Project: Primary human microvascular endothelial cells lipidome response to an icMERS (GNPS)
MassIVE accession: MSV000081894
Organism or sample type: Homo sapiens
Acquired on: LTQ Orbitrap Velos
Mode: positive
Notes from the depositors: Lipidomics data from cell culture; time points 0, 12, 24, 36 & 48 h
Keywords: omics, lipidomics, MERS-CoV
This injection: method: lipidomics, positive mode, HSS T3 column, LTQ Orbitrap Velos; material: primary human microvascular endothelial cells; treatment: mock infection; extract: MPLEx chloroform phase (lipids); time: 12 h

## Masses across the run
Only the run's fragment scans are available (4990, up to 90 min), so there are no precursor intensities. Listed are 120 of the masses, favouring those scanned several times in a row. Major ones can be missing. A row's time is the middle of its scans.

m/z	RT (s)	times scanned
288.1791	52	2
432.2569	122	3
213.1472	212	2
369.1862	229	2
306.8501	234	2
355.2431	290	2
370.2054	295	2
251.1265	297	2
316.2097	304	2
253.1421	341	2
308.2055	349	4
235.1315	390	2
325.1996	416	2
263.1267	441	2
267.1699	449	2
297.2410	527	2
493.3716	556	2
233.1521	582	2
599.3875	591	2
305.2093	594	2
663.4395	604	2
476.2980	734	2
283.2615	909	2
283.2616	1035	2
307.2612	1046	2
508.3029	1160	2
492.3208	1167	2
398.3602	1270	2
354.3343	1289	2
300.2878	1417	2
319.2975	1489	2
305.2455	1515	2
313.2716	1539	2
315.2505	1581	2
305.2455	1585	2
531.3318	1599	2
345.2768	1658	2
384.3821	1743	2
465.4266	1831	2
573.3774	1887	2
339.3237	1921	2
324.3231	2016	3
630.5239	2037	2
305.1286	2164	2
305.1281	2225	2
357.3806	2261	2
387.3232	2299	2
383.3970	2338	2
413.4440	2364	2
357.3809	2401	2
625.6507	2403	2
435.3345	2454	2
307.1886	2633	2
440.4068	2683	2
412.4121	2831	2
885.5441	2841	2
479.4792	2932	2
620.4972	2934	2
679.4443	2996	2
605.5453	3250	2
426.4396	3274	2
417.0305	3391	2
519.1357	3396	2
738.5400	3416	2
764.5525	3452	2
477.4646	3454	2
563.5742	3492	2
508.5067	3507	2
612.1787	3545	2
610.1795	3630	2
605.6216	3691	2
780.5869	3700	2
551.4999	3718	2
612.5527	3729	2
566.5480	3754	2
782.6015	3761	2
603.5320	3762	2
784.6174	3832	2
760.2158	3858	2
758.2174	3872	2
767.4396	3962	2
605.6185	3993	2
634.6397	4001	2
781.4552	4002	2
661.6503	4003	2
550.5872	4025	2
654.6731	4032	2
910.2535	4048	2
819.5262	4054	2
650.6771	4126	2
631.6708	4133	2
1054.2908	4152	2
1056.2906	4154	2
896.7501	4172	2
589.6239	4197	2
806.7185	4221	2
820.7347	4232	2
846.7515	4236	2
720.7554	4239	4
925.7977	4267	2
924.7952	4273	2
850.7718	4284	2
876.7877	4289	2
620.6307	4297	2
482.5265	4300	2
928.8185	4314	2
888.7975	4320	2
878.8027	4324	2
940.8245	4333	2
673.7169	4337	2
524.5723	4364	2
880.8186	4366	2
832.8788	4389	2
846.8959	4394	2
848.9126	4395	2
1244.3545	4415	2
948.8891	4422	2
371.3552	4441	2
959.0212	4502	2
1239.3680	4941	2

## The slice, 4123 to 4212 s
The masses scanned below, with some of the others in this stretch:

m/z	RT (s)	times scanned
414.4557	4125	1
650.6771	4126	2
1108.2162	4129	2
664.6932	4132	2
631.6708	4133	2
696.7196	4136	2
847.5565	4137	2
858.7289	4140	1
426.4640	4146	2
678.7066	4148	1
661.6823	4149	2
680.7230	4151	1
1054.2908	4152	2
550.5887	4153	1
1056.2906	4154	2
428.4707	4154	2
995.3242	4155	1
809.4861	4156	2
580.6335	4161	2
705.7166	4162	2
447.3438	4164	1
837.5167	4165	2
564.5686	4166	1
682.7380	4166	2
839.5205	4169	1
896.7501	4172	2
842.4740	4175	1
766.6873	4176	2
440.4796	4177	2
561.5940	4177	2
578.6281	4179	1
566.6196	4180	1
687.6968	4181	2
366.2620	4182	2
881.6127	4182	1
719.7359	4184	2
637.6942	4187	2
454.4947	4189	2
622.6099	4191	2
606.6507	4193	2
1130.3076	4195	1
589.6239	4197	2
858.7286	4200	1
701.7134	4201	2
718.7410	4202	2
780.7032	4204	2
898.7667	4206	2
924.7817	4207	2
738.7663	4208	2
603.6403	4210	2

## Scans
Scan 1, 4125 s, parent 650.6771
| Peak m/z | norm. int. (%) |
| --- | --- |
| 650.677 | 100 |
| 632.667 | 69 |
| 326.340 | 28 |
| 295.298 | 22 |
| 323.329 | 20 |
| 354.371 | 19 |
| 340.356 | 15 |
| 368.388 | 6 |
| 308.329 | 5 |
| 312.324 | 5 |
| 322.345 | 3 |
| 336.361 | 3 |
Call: Tentative composition C43H88NO2+.
Peaks: 650.677 = C43H88NO2+ precursor; 632.667 = C43H86NO+; 368.388 = C24H50NO+; 354.371 = C23H48NO+; 340.356 = C22H46NO+; 336.361 = C23H46N+; 326.340 = C21H44NO+; 323.329 = C22H43O+; 322.345 = C22H44N+; 312.324 = C20H42NO+; 308.329 = C21H42N+; 295.298 = C20H39O+

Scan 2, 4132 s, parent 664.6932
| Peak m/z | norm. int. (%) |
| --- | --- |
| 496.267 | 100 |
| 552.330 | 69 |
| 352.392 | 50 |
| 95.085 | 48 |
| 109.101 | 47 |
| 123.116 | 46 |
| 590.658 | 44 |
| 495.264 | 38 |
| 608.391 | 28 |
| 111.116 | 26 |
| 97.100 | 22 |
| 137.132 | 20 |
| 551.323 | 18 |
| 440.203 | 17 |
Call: The ion is C44H90NO2+. This scan alone may not settle the call.
Peaks: 590.658 = C41H84N+; 352.392 = C24H50N+; 137.132 = C10H17+; 123.116 = C9H15+; 111.116 = C8H15+; 109.101 = C8H13+; 97.100 = C7H13+; 95.085 = C7H11+

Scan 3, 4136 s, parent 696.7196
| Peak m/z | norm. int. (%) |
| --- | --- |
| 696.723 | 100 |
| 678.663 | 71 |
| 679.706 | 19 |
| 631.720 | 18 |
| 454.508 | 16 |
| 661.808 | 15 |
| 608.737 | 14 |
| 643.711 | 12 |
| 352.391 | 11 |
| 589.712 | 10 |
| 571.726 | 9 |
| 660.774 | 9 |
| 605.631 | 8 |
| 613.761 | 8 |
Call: Reads as inorganic or metal-containing ion.

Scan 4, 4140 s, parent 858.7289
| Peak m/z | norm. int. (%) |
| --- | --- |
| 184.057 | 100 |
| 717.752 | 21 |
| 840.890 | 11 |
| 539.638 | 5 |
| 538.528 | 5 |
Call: Tentative composition C50H101NO7P+. This scan alone may not settle the call.

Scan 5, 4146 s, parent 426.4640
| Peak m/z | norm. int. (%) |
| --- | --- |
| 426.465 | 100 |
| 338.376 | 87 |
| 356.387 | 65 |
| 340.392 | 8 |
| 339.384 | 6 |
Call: The ion is C28H60NO+. Likely class: Organonitrogen compounds.
Peaks: 426.465 = C28H60NO+ precursor; 356.387 = C23H50NO+; 340.392 = C23H50N+; 338.376 = C23H48N+

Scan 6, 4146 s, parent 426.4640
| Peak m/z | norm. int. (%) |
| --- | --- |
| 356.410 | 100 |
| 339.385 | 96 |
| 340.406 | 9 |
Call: The ion is C28H60NO+. This scan alone may not settle the call.

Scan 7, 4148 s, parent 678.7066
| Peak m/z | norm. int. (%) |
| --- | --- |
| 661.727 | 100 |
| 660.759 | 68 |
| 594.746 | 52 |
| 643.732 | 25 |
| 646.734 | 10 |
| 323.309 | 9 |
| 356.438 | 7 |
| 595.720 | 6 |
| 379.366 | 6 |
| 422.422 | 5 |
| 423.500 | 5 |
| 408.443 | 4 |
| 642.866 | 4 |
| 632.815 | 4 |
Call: Reads as inorganic or metal-containing ion.

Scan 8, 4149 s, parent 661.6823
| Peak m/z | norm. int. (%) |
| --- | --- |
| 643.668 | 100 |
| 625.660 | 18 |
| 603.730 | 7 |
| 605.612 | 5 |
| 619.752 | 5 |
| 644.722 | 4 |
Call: Tentative composition C45H89O2+. Another ion of the same compound would help confirm this.

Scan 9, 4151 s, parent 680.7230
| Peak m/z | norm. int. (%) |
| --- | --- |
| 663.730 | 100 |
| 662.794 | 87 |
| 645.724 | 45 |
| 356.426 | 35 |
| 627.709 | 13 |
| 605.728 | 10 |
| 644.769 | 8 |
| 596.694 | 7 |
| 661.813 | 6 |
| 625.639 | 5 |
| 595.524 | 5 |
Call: Reads as inorganic or metal-containing ion.

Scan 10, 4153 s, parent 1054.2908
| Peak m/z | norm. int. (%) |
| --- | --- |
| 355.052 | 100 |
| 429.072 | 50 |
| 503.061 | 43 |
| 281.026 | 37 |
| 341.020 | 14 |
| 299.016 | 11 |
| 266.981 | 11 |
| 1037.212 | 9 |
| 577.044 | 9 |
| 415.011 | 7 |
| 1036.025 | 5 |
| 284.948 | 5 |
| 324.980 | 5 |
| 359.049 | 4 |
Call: Reads as siloxane background ion. This scan alone may not settle the call.

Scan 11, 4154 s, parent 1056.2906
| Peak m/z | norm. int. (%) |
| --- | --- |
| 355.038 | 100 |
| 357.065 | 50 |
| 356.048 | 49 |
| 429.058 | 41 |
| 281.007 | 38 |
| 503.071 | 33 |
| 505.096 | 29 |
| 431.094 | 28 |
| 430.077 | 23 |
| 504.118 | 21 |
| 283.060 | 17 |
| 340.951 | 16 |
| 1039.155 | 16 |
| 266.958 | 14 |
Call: Reads as siloxane background ion. This scan alone may not settle the call.

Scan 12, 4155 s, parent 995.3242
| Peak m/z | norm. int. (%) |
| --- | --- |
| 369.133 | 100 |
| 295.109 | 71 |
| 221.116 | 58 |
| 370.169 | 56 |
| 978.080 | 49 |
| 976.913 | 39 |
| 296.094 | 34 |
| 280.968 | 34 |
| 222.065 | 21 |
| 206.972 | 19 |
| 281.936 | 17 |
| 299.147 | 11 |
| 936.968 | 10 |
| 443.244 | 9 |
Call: Reads as siloxane background ion. This scan alone may not settle the call.

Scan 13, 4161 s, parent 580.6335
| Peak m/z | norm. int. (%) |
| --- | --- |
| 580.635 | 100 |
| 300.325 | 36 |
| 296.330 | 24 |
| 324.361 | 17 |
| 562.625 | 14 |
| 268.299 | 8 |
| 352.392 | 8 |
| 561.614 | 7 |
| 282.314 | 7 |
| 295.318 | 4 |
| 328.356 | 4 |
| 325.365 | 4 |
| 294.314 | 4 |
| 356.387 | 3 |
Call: Likely formula C39H81NO ([M+H]+, ion C39H82NO+). Likely class: Organonitrogen compounds.
Peaks: 580.635 = C39H82NO+ precursor; 562.625 = C39H80N+; 356.387 = C23H50NO+; 352.392 = C24H50N+; 328.356 = C21H46NO+; 324.361 = C22H46N+; 300.325 = C19H42NO+; 296.330 = C20H42N+; 294.314 = C20H40N+; 282.314 = C19H40N+; 268.299 = C18H38N+

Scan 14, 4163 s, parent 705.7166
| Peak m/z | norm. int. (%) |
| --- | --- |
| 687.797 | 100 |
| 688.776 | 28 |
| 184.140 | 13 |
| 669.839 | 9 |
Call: Tentative composition C46H93N2O2+. This scan alone may not settle the call. Some main peaks are unassigned, so the spectrum may be mixed.

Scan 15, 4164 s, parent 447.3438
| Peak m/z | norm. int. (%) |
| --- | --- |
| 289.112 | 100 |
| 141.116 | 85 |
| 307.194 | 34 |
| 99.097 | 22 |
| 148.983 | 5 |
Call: Likely formula C28H46O4 ([M+H]+, ion C28H47O4+). Some main peaks are unassigned, so the spectrum may be mixed.

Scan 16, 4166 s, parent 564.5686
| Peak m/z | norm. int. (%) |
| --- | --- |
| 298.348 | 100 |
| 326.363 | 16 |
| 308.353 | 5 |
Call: Tentative composition C37H74NO2+. This scan alone may not settle the call.

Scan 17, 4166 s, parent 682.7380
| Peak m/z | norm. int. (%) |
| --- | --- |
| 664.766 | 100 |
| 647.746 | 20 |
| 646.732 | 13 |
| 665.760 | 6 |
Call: Reads as inorganic or metal-containing ion. This scan alone may not settle the call.

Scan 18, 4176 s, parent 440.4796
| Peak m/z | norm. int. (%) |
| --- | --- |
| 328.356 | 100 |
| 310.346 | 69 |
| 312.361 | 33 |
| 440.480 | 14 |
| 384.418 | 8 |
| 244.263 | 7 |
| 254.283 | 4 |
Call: The ion is C29H62NO+.
Peaks: 440.480 = C29H62NO+ precursor; 384.418 = C25H54NO+; 328.356 = C21H46NO+; 312.361 = C21H46N+; 310.346 = C21H44N+; 254.283 = C17H36N+; 244.263 = C15H34NO+

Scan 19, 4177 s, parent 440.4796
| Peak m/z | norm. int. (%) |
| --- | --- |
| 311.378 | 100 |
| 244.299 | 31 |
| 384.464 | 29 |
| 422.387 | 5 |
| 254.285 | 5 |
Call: The ion is C29H62NO+. This scan alone may not settle the call.

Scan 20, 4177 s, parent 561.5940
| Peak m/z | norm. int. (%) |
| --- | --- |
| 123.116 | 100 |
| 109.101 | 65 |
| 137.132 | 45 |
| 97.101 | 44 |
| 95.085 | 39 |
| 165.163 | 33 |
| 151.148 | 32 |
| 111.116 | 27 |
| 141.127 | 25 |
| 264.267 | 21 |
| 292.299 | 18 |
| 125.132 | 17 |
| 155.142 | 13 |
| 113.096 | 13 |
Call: Tentative composition C39H77O+.
Peaks: 165.163 = C12H21+; 155.142 = C10H19O+; 151.148 = C11H19+; 141.127 = C9H17O+; 137.132 = C10H17+; 125.132 = C9H17+; 123.116 = C9H15+; 113.096 = C7H13O+; 111.116 = C8H15+; 109.101 = C8H13+; 97.101 = C7H13+; 95.085 = C7H11+
Chance of each structure for C39H76O [M+H]+: nonatriacont-30-en-2-one, CCCCCCCCC=CCCCCCCCCCCCCCCCCCCCCCCCCCCCC(C)=O 0.35; other 0.65

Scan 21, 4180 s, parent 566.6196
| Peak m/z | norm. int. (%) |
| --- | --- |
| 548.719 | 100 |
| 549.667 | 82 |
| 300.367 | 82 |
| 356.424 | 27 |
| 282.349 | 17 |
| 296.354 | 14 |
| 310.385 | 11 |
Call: The ion is C38H80NO+. This scan alone may not settle the call.

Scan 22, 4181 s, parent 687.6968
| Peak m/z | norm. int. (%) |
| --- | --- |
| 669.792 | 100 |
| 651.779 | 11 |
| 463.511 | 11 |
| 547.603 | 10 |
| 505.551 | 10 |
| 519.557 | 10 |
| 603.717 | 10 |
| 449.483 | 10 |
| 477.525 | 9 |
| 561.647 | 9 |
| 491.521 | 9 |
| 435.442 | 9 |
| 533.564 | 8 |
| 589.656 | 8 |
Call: Reads as inorganic or metal-containing ion.

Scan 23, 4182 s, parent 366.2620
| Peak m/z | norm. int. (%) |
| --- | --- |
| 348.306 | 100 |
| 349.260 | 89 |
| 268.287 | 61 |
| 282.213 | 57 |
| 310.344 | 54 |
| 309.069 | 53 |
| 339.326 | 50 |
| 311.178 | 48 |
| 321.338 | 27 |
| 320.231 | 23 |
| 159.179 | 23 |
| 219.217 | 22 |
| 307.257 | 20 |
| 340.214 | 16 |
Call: Tentative composition C21H36NO4+. This scan alone may not settle the call.

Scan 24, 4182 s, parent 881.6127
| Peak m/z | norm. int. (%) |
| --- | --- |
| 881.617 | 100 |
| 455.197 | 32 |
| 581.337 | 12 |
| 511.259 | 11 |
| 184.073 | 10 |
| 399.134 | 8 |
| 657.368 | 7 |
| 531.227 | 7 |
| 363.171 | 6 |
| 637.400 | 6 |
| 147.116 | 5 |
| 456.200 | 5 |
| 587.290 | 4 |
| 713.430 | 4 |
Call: Small ions: 147.116 C11H15+.

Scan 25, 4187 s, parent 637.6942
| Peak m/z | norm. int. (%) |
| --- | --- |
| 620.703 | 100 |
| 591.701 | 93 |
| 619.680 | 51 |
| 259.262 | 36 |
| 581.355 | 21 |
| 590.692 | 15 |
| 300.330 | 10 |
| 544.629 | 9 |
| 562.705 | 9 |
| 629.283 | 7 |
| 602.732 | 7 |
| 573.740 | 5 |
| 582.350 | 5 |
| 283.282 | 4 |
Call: Reads as inorganic or metal-containing ion.

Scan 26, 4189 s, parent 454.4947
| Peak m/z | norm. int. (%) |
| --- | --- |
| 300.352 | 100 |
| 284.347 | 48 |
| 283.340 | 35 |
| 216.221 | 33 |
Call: The ion is C30H64NO+. This scan alone may not settle the call. Some main peaks are unassigned, so the spectrum may be mixed.

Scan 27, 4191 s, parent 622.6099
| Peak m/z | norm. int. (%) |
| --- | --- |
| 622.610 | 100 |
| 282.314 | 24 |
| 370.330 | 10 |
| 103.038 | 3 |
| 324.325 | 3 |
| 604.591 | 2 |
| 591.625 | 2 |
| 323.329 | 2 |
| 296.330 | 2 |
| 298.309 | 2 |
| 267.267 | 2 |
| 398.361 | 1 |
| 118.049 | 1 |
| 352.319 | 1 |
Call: Tentative composition C40H80NO3+. This scan alone may not settle the call.
Peaks: 622.610 = C40H80NO3+ precursor; 398.361 = C24H48NO3+; 370.330 = C22H44NO3+; 352.319 = C22H42NO2+; 324.325 = C21H42NO+; 323.329 = C22H43O+; 298.309 = C19H40NO+; 296.330 = C20H42N+; 282.314 = C19H40N+; 267.267 = C18H35O+; 118.049 = C4H8NO3+; 103.038 = C4H7O3+

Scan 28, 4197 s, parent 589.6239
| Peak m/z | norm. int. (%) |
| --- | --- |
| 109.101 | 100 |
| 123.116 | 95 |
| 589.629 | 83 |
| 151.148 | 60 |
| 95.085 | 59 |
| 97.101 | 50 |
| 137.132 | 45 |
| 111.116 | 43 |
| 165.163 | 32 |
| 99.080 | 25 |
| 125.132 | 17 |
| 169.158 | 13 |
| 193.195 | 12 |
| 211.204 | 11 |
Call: Tentative formulas, best first: C41H81O+ 0.88. Top candidate: [M+H]+ of C41H80O. Assuming C41H81O+: peaks explained: 211.204 C14H27O+, 193.195 C14H25+, 169.158 C11H21O+, 165.163 C12H21+, 151.148 C11H19+, 137.132 C10H17+, 125.132 C9H17+, 123.116 C9H15+, 111.116 C8H15+, 109.101 C8H13+, 99.080 C6H11O+, 97.101 C7H13+, 95.085 C7H11+.

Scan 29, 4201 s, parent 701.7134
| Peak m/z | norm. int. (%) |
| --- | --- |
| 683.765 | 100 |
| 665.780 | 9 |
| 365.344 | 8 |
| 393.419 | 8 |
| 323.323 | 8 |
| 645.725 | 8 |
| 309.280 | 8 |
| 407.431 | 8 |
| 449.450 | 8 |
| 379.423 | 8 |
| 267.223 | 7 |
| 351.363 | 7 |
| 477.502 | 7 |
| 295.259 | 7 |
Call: Tentative composition C48H93O2+. This scan alone may not settle the call. Some main peaks are unassigned, so the spectrum may be mixed.

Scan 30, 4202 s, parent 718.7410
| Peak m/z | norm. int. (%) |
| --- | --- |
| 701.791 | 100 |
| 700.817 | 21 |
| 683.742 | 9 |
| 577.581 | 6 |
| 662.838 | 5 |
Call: Tentative composition C48H96NO2+. This scan alone may not settle the call. Some main peaks are unassigned, so the spectrum may be mixed.

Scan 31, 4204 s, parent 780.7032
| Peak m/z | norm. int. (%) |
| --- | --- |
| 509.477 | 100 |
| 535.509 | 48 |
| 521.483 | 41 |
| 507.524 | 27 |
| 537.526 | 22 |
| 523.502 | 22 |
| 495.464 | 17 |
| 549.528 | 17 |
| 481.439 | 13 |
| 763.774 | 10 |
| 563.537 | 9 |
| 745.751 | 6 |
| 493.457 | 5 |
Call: Tentative composition C48H94NO6+.

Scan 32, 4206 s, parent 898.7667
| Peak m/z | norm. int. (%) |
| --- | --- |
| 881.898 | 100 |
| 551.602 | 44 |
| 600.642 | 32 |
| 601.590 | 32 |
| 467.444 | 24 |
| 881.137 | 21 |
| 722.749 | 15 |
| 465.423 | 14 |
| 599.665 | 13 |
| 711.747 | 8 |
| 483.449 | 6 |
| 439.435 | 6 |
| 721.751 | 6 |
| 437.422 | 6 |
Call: Tentative composition C57H102NO6+. What was isolated is the M+2 isotope of that ion.

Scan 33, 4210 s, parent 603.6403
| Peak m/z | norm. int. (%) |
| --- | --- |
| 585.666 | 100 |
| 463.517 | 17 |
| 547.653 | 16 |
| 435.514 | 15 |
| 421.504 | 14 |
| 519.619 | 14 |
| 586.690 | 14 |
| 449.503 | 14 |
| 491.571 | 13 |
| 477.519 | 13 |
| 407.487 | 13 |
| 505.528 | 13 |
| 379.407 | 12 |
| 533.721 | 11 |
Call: Tentative composition C42H83O+. This scan alone may not settle the call. Some main peaks are unassigned, so the spectrum may be mixed.

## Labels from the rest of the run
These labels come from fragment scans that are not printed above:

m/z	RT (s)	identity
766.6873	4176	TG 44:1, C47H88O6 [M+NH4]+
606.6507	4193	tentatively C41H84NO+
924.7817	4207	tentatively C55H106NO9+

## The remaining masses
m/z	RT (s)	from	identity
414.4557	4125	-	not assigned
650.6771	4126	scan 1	tentatively C43H88NO2+
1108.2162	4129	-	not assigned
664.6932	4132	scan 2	probably C44H90NO2+
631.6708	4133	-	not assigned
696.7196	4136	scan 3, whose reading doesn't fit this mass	not assigned
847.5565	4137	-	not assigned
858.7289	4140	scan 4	tentatively C50H101NO7P+
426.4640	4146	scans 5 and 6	C28H60NO+
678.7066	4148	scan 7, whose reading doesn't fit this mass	not assigned
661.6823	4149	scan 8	tentatively C45H89O2+
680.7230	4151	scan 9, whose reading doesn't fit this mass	not assigned
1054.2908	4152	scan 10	probably a siloxane background ion
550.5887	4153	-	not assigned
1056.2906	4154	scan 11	probably a siloxane background ion
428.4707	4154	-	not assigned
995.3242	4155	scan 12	probably a siloxane background ion
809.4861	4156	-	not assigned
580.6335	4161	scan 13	probably C39H81NO [M+H]+
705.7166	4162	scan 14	tentatively C46H93N2O2+ (the spectrum may be mixed)
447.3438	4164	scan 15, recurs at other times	probably C28H46O4 [M+H]+ (the spectrum may be mixed) (perhaps background, or a peak's tail)
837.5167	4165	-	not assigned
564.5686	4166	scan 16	tentatively C37H74NO2+
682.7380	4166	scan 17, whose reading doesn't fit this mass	not assigned
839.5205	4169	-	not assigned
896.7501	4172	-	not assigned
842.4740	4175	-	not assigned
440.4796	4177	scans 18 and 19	C29H62NO+
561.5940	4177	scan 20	tentatively C39H77O+
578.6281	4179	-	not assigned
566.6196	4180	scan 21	probably C38H80NO+
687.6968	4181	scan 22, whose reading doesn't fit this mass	not assigned
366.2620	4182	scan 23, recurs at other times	tentatively C21H36NO4+ (perhaps background, or a peak's tail)
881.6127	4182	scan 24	not assigned
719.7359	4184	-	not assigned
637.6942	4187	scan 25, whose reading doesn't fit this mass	not assigned
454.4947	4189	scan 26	probably C30H64NO+ (the spectrum may be mixed)
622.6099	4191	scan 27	tentatively C40H80NO3+
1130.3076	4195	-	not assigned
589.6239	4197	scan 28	not assigned
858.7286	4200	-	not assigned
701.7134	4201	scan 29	tentatively C48H93O2+ (the spectrum may be mixed)
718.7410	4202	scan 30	tentatively C48H96NO2+ (the spectrum may be mixed)
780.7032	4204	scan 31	tentatively C48H94NO6+
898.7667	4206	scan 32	perhaps an isotope peak of C57H102NO6+
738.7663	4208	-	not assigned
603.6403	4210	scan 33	tentatively C42H83O+ (the spectrum may be mixed)